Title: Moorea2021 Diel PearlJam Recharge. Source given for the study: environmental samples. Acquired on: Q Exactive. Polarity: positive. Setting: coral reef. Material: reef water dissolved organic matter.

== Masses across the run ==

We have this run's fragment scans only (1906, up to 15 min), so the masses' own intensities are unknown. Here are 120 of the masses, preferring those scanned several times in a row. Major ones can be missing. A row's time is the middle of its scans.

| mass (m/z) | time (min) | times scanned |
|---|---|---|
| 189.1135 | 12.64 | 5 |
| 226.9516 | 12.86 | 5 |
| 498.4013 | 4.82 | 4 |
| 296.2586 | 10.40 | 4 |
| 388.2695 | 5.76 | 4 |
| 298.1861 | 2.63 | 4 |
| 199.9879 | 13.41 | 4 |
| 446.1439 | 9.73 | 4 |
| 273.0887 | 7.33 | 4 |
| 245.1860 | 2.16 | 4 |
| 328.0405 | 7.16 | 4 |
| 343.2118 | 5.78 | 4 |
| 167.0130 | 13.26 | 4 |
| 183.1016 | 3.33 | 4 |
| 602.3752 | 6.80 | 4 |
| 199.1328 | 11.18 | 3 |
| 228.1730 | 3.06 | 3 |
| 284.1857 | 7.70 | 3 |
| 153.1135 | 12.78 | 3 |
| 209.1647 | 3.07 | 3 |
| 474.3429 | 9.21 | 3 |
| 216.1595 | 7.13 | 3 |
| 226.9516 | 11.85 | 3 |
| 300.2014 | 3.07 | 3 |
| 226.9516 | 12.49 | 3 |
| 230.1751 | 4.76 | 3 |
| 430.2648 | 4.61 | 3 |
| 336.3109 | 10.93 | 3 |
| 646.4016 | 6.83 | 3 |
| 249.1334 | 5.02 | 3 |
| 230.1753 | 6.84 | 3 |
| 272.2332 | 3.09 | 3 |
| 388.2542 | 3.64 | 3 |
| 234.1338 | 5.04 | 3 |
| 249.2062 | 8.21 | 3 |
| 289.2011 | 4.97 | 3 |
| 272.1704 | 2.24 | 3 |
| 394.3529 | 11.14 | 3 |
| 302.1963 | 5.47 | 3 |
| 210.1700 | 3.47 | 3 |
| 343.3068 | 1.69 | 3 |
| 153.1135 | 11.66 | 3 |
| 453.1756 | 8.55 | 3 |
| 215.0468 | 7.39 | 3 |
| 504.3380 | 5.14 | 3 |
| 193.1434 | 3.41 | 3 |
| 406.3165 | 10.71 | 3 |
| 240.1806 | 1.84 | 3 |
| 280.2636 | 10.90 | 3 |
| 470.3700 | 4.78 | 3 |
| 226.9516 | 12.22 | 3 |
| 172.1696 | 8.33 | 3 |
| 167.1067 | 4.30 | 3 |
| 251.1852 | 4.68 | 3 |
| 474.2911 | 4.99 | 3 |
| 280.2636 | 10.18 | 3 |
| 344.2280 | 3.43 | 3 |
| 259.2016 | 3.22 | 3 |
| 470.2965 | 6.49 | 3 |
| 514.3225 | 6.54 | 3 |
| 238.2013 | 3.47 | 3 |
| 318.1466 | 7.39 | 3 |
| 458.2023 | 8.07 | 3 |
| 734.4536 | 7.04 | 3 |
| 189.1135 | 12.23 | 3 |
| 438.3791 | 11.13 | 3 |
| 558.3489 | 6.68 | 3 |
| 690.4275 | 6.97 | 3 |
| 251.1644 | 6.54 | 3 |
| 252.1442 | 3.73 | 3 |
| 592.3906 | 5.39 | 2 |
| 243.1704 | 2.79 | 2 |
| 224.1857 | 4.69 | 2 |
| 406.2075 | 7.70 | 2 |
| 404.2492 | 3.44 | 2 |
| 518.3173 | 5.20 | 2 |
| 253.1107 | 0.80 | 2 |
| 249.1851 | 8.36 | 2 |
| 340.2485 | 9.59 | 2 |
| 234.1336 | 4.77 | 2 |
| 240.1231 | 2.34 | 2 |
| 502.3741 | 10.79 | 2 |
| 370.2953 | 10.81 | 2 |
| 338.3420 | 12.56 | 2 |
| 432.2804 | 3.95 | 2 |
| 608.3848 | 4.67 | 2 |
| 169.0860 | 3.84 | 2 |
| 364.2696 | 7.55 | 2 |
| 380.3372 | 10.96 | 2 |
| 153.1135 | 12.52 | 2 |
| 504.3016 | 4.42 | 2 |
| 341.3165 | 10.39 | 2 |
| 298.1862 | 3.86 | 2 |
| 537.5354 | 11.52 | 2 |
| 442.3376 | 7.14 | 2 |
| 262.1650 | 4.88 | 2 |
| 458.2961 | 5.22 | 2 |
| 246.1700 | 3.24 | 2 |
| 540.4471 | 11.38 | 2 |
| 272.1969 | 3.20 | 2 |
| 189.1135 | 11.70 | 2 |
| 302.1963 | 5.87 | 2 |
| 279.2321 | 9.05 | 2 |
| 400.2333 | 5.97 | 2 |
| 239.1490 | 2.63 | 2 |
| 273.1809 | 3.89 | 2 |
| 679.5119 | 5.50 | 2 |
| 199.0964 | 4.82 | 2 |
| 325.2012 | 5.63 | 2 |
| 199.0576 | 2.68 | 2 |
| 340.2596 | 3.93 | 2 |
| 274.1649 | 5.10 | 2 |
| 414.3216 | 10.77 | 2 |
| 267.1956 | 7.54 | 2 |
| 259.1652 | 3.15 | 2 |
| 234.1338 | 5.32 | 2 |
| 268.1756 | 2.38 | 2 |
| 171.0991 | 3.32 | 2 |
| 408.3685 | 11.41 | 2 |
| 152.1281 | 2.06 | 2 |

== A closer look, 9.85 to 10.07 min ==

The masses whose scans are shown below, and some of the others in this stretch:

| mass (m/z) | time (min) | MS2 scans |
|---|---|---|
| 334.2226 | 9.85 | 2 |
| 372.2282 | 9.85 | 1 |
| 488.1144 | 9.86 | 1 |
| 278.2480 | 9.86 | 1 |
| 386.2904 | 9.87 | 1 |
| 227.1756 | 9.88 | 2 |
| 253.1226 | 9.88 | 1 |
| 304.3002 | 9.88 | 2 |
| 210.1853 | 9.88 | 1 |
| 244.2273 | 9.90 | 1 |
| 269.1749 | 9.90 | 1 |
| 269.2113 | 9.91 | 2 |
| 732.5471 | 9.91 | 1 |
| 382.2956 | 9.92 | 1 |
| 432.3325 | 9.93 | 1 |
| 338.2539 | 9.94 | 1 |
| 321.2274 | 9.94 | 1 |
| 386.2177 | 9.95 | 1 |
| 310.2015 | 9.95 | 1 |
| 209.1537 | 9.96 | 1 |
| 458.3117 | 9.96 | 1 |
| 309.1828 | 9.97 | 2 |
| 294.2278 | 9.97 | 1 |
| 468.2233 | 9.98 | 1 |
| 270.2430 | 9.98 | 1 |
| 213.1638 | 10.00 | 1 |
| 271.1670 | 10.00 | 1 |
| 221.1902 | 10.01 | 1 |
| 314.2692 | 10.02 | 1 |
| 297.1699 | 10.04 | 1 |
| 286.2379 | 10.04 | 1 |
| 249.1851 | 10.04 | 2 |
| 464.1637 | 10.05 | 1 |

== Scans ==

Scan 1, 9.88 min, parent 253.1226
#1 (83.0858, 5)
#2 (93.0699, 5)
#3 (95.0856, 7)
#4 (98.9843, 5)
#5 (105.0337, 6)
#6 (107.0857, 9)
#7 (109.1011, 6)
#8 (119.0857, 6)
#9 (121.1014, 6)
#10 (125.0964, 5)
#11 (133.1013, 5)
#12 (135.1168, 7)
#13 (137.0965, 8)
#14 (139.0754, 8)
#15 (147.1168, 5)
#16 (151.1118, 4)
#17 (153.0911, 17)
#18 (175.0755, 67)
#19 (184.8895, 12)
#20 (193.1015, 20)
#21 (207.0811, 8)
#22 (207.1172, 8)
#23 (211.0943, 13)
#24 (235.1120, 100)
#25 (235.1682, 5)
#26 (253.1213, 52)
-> Ion formula C17H17O2+; adduct and structure open. This scan alone may not settle the call. Estimated probability 0.97.
Fragment ions:
- 253.1213 C17H17O2+ (precursor)
- 235.1120 C17H15O+ loss of H2O
- 207.1172 C16H15+ loss of CH2O2
- 207.0811 C15H11O+ loss of C2H6O
- 193.1015 C15H13+ loss of C2H4O2
- 175.0755 C11H11O2+ loss of C6H6
- 153.0911 C9H13O2+ loss of C8H4
- 139.0754 C8H11O2+ loss of C9H6
- 137.0965 C9H13O+ loss of C8H4O
- 133.1013 C10H13+ loss of C7H4O2
- 121.1014 C9H13+ loss of C8H4O2
- 119.0857 C9H11+ loss of C8H6O2
- 107.0857 C8H11+ loss of C9H6O2
- 105.0337 C7H5O+ loss of C10H12O
- 95.0856 C7H11+ loss of C10H6O2
- 93.0699 C7H9+ loss of C10H8O2
- 83.0858 C6H11+ loss of C11H6O2

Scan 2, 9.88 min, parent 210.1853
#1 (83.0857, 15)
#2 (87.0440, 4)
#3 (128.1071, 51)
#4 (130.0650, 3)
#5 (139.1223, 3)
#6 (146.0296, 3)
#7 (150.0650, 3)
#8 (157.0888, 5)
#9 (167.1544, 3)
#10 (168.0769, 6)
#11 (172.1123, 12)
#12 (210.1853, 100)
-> Likely formula C13H23NO ([M+H]+, ion C13H24NO+). This scan alone may not settle the call. Estimated probability 0.80.
Fragment ions:
- 210.1853 C13H24NO+ (precursor)
- 128.1071 C7H14NO+ loss of C6H10
- 83.0857 C6H11+ loss of C7H13NO

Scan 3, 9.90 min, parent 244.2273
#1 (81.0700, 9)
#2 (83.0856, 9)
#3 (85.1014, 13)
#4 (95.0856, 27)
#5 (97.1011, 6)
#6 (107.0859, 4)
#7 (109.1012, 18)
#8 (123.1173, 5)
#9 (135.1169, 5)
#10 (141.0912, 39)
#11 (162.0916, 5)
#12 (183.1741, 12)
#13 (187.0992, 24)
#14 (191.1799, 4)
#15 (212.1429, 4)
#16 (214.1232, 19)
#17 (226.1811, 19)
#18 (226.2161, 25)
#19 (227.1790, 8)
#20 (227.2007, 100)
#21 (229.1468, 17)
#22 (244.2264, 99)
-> Tentatively N-lauroylethanolamine, CCCCCCCCCCCC(=O)NCCO or a related isomer (C14H29NO2, [M+H]+). Estimated probability 0.67.
Fragment ions:
- 244.2264 C14H30NO2+ (precursor)
- 227.2007 C14H27O2+ loss of NH3
- 226.2161 C14H28NO+ loss of H2O
- 191.1799 C14H23+ loss of 2 H2O + NH3
- 183.1741 C12H23O+ loss of C2H7NO
- 123.1173 C9H15+
- 109.1012 C8H13+
- 107.0859 C8H11+
- 97.1011 C7H13+ loss of C7H17NO2
- 95.0856 C7H11+
- 85.1014 C6H13+ loss of C8H17NO2
- 83.0856 C6H11+ loss of C8H19NO2
- 81.0700 C6H9+

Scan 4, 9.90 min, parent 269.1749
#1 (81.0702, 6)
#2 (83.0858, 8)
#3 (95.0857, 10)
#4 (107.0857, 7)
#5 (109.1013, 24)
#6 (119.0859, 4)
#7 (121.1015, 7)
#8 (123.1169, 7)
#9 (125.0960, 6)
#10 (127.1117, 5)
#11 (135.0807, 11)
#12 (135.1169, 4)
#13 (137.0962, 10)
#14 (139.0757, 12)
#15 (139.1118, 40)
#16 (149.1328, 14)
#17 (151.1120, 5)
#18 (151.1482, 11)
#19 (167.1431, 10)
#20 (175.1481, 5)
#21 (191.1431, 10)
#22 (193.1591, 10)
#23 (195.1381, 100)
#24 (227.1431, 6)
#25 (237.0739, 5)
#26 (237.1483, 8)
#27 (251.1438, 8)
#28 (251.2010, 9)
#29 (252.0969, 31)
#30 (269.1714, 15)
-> Likely formula C15H24O4 ([M+H]+, ion C15H25O4+). Estimated probability 0.88.
Fragment ions:
- 237.1483 C14H21O3+ loss of CH4O
- 195.1381 C12H19O2+ loss of C3H6O2
- 193.1591 C13H21O+ loss of C2H4O3
- 191.1431 C13H19O+ loss of C2H6O3
- 175.1481 C13H19+ loss of C2H6O4
- 167.1431 C11H19O+ loss of C4H6O3
- 151.1482 C11H19+ loss of C4H6O4
- 151.1120 C10H15O+ loss of C5H10O3
- 149.1328 C11H17+ loss of C4H8O4
- 139.1118 C9H15O+ loss of C6H10O3
- 139.0757 C8H11O2+ loss of C7H14O2
- 137.0962 C9H13O+ loss of C6H12O3
- 135.1169 C10H15+ loss of C5H10O4
- 135.0807 C9H11O+ loss of C6H14O3
- 127.1117 C8H15O+ loss of C7H10O3
- 125.0960 C8H13O+ loss of C7H12O3
- 123.1169 C9H15+ loss of C6H10O4
- 121.1015 C9H13+ loss of C6H12O4
- 119.0859 C9H11+ loss of C6H14O4
- 109.1013 C8H13+ loss of C7H12O4
- 107.0857 C8H11+ loss of C7H14O4
- 95.0857 C7H11+ loss of C8H14O4
- 83.0858 C6H11+ loss of C9H14O4
- 81.0702 C6H9+ loss of C9H16O4

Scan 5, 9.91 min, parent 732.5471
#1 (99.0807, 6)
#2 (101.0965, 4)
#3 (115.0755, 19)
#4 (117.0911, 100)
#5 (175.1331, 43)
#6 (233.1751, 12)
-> Likely PPG (12), CC(O)COC(C)COC(C)COC(C)COC(C)COC(C)COC(C)COC(C)COC(C)COC(C)COC(C)COC(C)CO (C36H74O13, [M+NH4]+). Estimated probability 0.89.
Fragment ions:
- 233.1751 C12H25O4+
- 175.1331 C9H19O3+
- 117.0911 C6H13O2+
- 115.0755 C6H11O2+
- 101.0965 C6H13O+
- 99.0807 C6H11O+
Structure candidates for C36H74O13 [M+NH4]+, most likely first:
- PPG (12), CC(O)COC(C)COC(C)COC(C)COC(C)COC(C)COC(C)COC(C)COC(C)COC(C)COC(C)COC(C)CO (0.89)
- not listed (0.11)

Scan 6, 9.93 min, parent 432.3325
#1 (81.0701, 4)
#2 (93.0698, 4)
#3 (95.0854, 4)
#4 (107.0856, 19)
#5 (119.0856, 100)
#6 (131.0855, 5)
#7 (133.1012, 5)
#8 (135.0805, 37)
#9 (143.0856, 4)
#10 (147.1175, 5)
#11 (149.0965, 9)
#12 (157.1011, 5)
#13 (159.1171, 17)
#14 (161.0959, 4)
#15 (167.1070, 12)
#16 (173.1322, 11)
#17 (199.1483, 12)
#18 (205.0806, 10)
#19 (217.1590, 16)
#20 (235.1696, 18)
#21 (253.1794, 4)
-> Tentative composition C23H46NO6+. This spectrum alone may not be enough to confirm it. Estimated probability 0.66.
Fragment ions:
- 235.1696 C15H23O2+
- 217.1590 C15H21O+
- 199.1483 C15H19+
- 173.1322 C13H17+
- 167.1070 C10H15O2+
- 161.0959 C11H13O+
- 159.1171 C12H15+
- 157.1011 C12H13+
- 149.0965 C10H13O+
- 147.1175 C11H15+
- 143.0856 C11H11+
- 135.0805 C9H11O+
- 133.1012 C10H13+
- 131.0855 C10H11+
- 119.0856 C9H11+
- 107.0856 C8H11+
- 95.0854 C7H11+
- 93.0698 C7H9+
- 81.0701 C6H9+
Structure candidates for C23H42O6 [M+NH4]+, most likely first:
- CCCCCCCCC(=O)OCC(C)(C)COC(=O)CCCCCCCC(=O)O (in silico) (0.11)
- not listed (0.89)

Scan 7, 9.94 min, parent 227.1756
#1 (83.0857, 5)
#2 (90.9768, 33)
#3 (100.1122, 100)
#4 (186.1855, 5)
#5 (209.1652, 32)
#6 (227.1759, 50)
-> [M+H]+ of C12H22N2O2; best candidate, uncertain: 1,8-diazacyclotetradecane-2,7-dione, O=C1CCCCC(=O)NCCCCCCN1. Estimated probability 0.64.
Fragment ions:
- 227.1759 C12H23N2O2+ (precursor)
- 209.1652 C12H21N2O+ loss of H2O
- 100.1122 C6H14N+ loss of C6H9NO2
- 83.0857 C6H11+ loss of C6H12N2O2
Structure candidates for C12H22N2O2 [M+H]+, most likely first:
- 1,8-diazacyclotetradecane-2,7-dione, O=C1CCCCC(=O)NCCCCCCN1 (0.64)
- not listed (0.36)

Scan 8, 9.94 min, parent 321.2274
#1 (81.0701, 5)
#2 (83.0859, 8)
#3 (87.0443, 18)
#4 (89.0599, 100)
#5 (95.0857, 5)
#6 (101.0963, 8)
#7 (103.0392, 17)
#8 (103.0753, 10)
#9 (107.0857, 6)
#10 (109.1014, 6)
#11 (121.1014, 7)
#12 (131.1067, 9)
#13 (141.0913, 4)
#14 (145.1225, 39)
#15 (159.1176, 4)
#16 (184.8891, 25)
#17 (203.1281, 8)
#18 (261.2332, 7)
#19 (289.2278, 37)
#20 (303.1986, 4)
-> Likely formula C16H32O6 ([M+H]+, ion C16H33O6+). Estimated probability 0.96.
Fragment ions:
- 203.1281 C10H19O4+ loss of C6H14O2
- 159.1176 C12H15+
- 145.1225 C8H17O2+ loss of C8H16O4
- 141.0913 C8H13O2+
- 131.1067 C7H15O2+ loss of C9H18O4
- 121.1014 C9H13+
- 109.1014 C8H13+
- 107.0857 C8H11+
- 103.0753 C5H11O2+
- 103.0392 C4H7O3+
- 101.0963 C6H13O+
- 95.0857 C7H11+
- 89.0599 C4H9O2+
- 87.0443 C4H7O2+
- 83.0859 C6H11+
- 81.0701 C6H9+

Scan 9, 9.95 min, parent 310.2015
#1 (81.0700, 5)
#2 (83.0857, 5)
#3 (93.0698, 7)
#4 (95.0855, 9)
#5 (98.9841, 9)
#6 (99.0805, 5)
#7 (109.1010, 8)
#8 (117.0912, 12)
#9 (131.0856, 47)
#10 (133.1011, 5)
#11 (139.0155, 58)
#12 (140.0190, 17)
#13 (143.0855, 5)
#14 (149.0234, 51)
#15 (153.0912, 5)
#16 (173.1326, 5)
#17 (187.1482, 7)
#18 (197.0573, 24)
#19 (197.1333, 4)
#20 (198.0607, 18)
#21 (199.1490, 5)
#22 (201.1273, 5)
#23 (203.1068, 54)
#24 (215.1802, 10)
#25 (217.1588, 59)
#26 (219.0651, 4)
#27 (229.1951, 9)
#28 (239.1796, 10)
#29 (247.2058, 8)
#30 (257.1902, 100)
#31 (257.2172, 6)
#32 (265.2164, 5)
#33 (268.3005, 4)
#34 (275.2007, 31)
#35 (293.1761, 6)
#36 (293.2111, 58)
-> Likely formula C17H24O4 ([M+NH4]+, ion C17H28NO4+). Much of the strong signal is not assigned to this ion.

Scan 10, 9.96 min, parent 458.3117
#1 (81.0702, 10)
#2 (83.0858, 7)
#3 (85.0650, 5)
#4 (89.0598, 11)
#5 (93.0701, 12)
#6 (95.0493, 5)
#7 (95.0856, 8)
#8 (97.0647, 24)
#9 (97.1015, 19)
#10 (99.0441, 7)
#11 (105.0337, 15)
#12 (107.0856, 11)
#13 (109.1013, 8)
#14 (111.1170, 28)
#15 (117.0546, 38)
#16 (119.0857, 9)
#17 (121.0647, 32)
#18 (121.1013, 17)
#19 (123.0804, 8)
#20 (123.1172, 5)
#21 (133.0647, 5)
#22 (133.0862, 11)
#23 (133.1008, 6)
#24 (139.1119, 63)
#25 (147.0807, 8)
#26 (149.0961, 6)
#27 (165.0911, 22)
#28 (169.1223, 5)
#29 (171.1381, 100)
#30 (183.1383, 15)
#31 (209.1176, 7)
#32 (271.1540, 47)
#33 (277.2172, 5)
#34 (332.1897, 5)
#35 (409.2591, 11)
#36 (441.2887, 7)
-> Likely formula C24H40O7 ([M+NH4]+, ion C24H44NO7+). Estimated probability 0.97.
Fragment ions:
- 409.2591 C23H37O6+
- 277.2172 C18H29O2+ loss of C6H15NO5
- 271.1540 C14H23O5+ loss of C10H21NO2
- 209.1176 C12H17O3+
- 183.1383 C11H19O2+
- 171.1381 C10H19O2+
- 169.1223 C10H17O2+
- 165.0911 C10H13O2+
- 149.0961 C10H13O+
- 147.0807 C10H11O+
- 139.1119 C9H15O+
- 133.1008 C10H13+
- 133.0647 C9H9O+
- 123.1172 C9H15+
- 123.0804 C8H11O+
- 121.1013 C9H13+
- 121.0647 C8H9O+
- 119.0857 C9H11+
- 117.0546 C5H9O3+
- 111.1170 C8H15+
- 109.1013 C8H13+
- 107.0856 C8H11+
- 105.0337 C7H5O+
- 99.0441 C5H7O2+
- 97.1015 C7H13+
- 97.0647 C6H9O+
- 95.0856 C7H11+
- 95.0493 C6H7O+
- 93.0701 C7H9+
- 85.0650 C5H9O+
- 83.0858 C6H11+
- 81.0702 C6H9+

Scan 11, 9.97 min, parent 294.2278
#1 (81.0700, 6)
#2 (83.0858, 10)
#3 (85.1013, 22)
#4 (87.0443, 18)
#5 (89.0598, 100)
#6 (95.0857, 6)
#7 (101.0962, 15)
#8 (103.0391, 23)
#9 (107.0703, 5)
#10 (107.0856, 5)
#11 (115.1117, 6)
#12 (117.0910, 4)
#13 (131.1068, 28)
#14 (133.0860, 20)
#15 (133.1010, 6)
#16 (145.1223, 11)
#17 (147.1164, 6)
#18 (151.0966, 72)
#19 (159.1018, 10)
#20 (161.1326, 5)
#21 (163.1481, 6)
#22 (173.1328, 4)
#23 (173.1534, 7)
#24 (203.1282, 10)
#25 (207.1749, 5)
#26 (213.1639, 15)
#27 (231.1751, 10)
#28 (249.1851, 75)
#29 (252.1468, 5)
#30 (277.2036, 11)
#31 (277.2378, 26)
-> Tentative composition C14H32NO5+. Estimated probability 0.78.
Fragment ions:
- 173.1534 C10H21O2+ loss of C4H11NO3
- 163.1481 C12H19+
- 161.1326 C12H17+
- 159.1018 C8H15O3+
- 151.0966 C6H15O4+ loss of C8H17NO
- 147.1164 C11H15+
- 145.1223 C8H17O2+ loss of C6H15NO3
- 133.1010 C10H13+
- 133.0860 C6H13O3+ loss of C8H19NO2
- 131.1068 C7H15O2+ loss of C7H17NO3
- 117.0910 C6H13O2+ loss of C8H19NO3
- 115.1117 C7H15O+ loss of C7H17NO4
- 107.0856 C8H11+
- 107.0703 C4H11O3+ loss of C10H21NO2
- 103.0391 C4H7O3+
- 101.0962 C6H13O+ loss of C8H19NO4
- 95.0857 C7H11+
- 89.0598 C4H9O2+
- 87.0443 C4H7O2+
- 85.1013 C6H13+
- 83.0858 C6H11+
- 81.0700 C6H9+

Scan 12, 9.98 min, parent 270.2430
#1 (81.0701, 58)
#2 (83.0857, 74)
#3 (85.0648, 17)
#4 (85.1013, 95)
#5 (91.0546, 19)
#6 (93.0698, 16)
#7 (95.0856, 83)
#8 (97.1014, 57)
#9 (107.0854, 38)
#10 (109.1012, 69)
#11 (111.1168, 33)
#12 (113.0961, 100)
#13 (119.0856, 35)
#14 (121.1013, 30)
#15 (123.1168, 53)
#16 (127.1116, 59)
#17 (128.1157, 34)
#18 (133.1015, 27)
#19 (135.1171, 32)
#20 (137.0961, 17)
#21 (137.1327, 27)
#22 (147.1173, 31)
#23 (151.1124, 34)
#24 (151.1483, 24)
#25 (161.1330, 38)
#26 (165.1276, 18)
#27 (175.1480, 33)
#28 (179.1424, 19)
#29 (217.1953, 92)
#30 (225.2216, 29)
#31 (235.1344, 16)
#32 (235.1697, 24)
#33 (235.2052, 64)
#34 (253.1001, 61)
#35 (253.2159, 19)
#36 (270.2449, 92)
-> Ion formula C16H32NO2+; adduct and structure open. Estimated probability 0.99.
Fragment ions:
- 270.2449 C16H32NO2+ (precursor)
- 253.2159 C16H29O2+ loss of NH3
- 235.2052 C16H27O+ loss of H2O + NH3
- 225.2216 C15H29O+ loss of CH3NO
- 217.1953 C16H25+ loss of 2 H2O + NH3
- 175.1480 C13H19+
- 151.1483 C11H19+ loss of C5H13NO2
- 147.1173 C11H15+
- 137.1327 C10H17+ loss of C6H15NO2
- 137.0961 C9H13O+
- 135.1171 C10H15+
- 133.1015 C10H13+
- 127.1116 C8H15O+ loss of C8H17NO
- 123.1168 C9H15+ loss of C7H17NO2
- 121.1013 C9H13+
- 119.0856 C9H11+
- 113.0961 C7H13O+ loss of C9H19NO
- 111.1168 C8H15+ loss of C8H17NO2
- 109.1012 C8H13+ loss of C8H19NO2
- 107.0854 C8H11+
- 97.1014 C7H13+ loss of C9H19NO2
- 95.0856 C7H11+ loss of C9H21NO2
- 93.0698 C7H9+
- 91.0546 C7H7+
- 85.1013 C6H13+ loss of C10H19NO2
- 85.0648 C5H9O+ loss of C11H23NO
- 83.0857 C6H11+ loss of C10H21NO2
- 81.0701 C6H9+ loss of C10H23NO2

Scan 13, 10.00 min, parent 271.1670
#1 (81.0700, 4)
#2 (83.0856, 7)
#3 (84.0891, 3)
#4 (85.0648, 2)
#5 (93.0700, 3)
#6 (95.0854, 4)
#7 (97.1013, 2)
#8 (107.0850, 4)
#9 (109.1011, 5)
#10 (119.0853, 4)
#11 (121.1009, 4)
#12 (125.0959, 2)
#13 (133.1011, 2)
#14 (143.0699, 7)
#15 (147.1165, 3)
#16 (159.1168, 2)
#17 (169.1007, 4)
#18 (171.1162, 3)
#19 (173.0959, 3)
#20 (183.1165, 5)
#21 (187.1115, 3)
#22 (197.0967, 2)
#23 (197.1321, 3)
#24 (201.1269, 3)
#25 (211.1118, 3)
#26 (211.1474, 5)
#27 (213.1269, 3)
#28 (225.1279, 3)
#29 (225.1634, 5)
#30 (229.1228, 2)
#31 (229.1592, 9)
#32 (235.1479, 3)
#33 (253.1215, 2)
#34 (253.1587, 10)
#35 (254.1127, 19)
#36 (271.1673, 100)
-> Likely formula C16H24O2 ([M+Na]+, ion C16H24NaO2+). This scan alone may not settle the call. Estimated probability 0.74.
Fragment ions:
- 271.1673 C16H24NaO2+ (precursor)
- 229.1592 C16H21O+
- 211.1474 C16H19+
- 201.1269 C14H17O+
- 197.1321 C15H17+
- 187.1115 C13H15O+
- 183.1165 C14H15+
- 173.0959 C12H13O+
- 171.1162 C13H15+
- 169.1007 C13H13+
- 159.1168 C12H15+ loss of C4H9NaO2
- 147.1165 C11H15+ loss of C5H9NaO2
- 133.1011 C10H13+ loss of C6H11NaO2
- 125.0959 C8H13O+ loss of C8H11NaO
- 121.1009 C9H13+ loss of C7H11NaO2
- 119.0853 C9H11+ loss of C7H13NaO2
- 109.1011 C8H13+ loss of C8H11NaO2
- 107.0850 C8H11+ loss of C8H13NaO2
- 97.1013 C7H13+ loss of C9H11NaO2
- 95.0854 C7H11+ loss of C9H13NaO2
- 93.0700 C7H9+ loss of C9H15NaO2
- 85.0648 C5H9O+ loss of C11H15NaO
- 83.0856 C6H11+ loss of C10H13NaO2
- 81.0700 C6H9+ loss of C10H15NaO2

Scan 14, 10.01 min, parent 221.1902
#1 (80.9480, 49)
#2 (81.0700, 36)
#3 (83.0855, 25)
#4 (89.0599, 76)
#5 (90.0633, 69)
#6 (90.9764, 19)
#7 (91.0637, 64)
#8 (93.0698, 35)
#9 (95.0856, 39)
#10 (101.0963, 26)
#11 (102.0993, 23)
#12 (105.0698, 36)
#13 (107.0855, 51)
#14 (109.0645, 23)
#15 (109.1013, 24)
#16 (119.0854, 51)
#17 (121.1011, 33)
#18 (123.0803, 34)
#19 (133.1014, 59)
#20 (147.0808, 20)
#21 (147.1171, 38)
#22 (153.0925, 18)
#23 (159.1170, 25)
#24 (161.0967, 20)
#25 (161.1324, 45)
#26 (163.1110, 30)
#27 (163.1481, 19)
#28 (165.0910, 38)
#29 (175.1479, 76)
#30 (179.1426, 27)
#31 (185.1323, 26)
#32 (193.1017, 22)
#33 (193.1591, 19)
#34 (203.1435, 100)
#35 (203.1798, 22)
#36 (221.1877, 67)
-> Likely formula C15H24O ([M+H]+, ion C15H25O+). Estimated probability 0.77.
Fragment ions:
- 221.1877 C15H25O+ (precursor)
- 203.1798 C15H23+ loss of H2O
- 193.1591 C13H21O+ loss of C2H4
- 179.1426 C12H19O+ loss of C3H6
- 175.1479 C13H19+ loss of C2H6O
- 163.1481 C12H19+ loss of C3H6O
- 163.1110 C11H15O+ loss of C4H10
- 161.1324 C12H17+ loss of C3H8O
- 159.1170 C12H15+
- 147.1171 C11H15+ loss of C4H10O
- 133.1014 C10H13+ loss of C5H12O
- 123.0803 C8H11O+ loss of C7H14
- 121.1011 C9H13+ loss of C6H12O
- 119.0854 C9H11+ loss of C6H14O
- 109.1013 C8H13+ loss of C7H12O
- 109.0645 C7H9O+ loss of C8H16
- 107.0855 C8H11+ loss of C7H14O
- 105.0698 C8H9+ loss of C7H16O
- 101.0963 C6H13O+ loss of C9H12
- 95.0856 C7H11+ loss of C8H14O
- 93.0698 C7H9+ loss of C8H16O
- 83.0855 C6H11+ loss of C9H14O
- 81.0700 C6H9+ loss of C9H16O

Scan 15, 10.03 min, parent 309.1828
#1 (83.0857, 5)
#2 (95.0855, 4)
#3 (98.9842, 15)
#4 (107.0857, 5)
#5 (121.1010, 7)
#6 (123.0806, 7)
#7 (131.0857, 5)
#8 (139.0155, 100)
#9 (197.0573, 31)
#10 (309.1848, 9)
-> Formula candidates: C14H30O5P+ 0.64. Top candidate: [M+H]+ of C14H29O5P. Assuming C14H30O5P+: assigned product ions: 197.0573 C6H14O5P+, 139.0155 C3H8O4P+, 131.0857 C10H11+, 123.0806 C8H11O+, 121.1010 C9H13+, 107.0857 C8H11+, 98.9842 H4O4P+, 95.0855 C7H11+, 83.0857 C6H11+. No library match.

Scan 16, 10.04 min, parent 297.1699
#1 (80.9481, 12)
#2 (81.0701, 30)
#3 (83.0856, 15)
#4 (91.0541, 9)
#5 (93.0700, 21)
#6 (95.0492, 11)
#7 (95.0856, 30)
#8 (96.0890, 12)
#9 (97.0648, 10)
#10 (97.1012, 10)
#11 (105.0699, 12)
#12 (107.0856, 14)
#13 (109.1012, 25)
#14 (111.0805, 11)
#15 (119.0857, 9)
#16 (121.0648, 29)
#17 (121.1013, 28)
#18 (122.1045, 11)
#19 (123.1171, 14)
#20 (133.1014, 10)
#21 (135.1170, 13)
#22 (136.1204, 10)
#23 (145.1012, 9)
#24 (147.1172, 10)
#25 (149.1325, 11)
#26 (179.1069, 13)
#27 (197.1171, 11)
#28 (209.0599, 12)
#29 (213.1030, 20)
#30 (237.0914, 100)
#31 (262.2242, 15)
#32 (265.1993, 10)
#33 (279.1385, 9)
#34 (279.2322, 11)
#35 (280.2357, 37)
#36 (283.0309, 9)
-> Tentative composition C16H25O5+. Estimated probability 0.81.
Fragment ions:
- 197.1171 C11H17O3+ loss of C5H8O2
- 179.1069 C11H15O2+ loss of C5H10O3
- 149.1325 C11H17+ loss of C5H8O5
- 147.1172 C11H15+ loss of C5H10O5
- 145.1012 C11H13+ loss of C5H12O5
- 135.1170 C10H15+ loss of C6H10O5
- 133.1014 C10H13+ loss of C6H12O5
- 123.1171 C9H15+ loss of C7H10O5
- 121.1013 C9H13+ loss of C7H12O5
- 121.0648 C8H9O+ loss of C8H16O4
- 119.0857 C9H11+ loss of C7H14O5
- 111.0805 C7H11O+ loss of C9H14O4
- 109.1012 C8H13+ loss of C8H12O5
- 107.0856 C8H11+ loss of C8H14O5
- 105.0699 C8H9+ loss of C8H16O5
- 97.1012 C7H13+
- 97.0648 C6H9O+
- 95.0856 C7H11+
- 95.0492 C6H7O+
- 93.0700 C7H9+
- 91.0541 C7H7+
- 83.0856 C6H11+
- 81.0701 C6H9+

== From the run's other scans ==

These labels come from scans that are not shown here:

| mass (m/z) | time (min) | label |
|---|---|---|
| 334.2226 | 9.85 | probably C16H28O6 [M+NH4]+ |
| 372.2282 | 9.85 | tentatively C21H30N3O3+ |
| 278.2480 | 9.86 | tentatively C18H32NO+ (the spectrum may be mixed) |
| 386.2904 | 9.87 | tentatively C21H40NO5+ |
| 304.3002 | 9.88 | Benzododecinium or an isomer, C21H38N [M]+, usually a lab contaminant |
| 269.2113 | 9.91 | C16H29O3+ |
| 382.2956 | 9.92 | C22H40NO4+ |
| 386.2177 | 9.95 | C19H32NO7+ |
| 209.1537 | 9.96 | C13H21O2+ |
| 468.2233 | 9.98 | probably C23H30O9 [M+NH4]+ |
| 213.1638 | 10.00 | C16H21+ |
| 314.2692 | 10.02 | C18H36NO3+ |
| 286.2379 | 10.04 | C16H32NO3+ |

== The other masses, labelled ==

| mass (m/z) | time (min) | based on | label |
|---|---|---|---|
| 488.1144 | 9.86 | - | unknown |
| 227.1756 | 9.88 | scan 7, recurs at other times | tentatively 1,8-diazacyclotetradecane-2,7-dione, C12H22N2O2 [M+H]+, usually a lab contaminant (perhaps background, or a peak's tail) |
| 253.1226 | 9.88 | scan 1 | probably C17H17O2+ |
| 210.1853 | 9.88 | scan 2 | probably C13H23NO [M+H]+ |
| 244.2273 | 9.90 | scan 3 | tentatively N-lauroylethanolamine or an isomer, C14H29NO2 [M+H]+ |
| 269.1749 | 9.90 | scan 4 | probably C15H24O4 [M+H]+ |
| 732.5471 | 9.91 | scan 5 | likely PPG (12), C36H74O13 [M+NH4]+, usually a lab contaminant |
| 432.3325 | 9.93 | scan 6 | tentatively C23H46NO6+ |
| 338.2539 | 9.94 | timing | probably [M+NH4]+ of the molecule that gives 321.2274 (C16H32O6) |
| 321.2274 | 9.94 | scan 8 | probably C16H32O6 [M+H]+ |
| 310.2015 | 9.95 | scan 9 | probably C17H24O4 [M+NH4]+ (the spectrum may be mixed) |
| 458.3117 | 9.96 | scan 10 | probably C24H40O7 [M+NH4]+ |
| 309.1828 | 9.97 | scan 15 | unknown |
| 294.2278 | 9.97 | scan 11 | tentatively C14H32NO5+ |
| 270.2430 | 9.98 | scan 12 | C16H32NO2+ |
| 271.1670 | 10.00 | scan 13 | probably C16H24O2 [M+Na]+ |
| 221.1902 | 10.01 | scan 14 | probably C15H24O [M+H]+ |
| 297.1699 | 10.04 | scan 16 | tentatively C16H25O5+ |
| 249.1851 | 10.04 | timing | probably [M+H]+ of the molecule that gives 271.1670 (C16H24O2) |
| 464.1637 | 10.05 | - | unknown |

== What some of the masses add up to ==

- At 9.94 min, 2 masses probably come from one molecule, C16H32O6: 321.2274 [M+H]+ and 338.2539 [M+NH4]+.
- At 10.00 min, 2 masses probably come from one molecule, C16H24O2: 271.1670 [M+Na]+ and 249.1851 [M+H]+.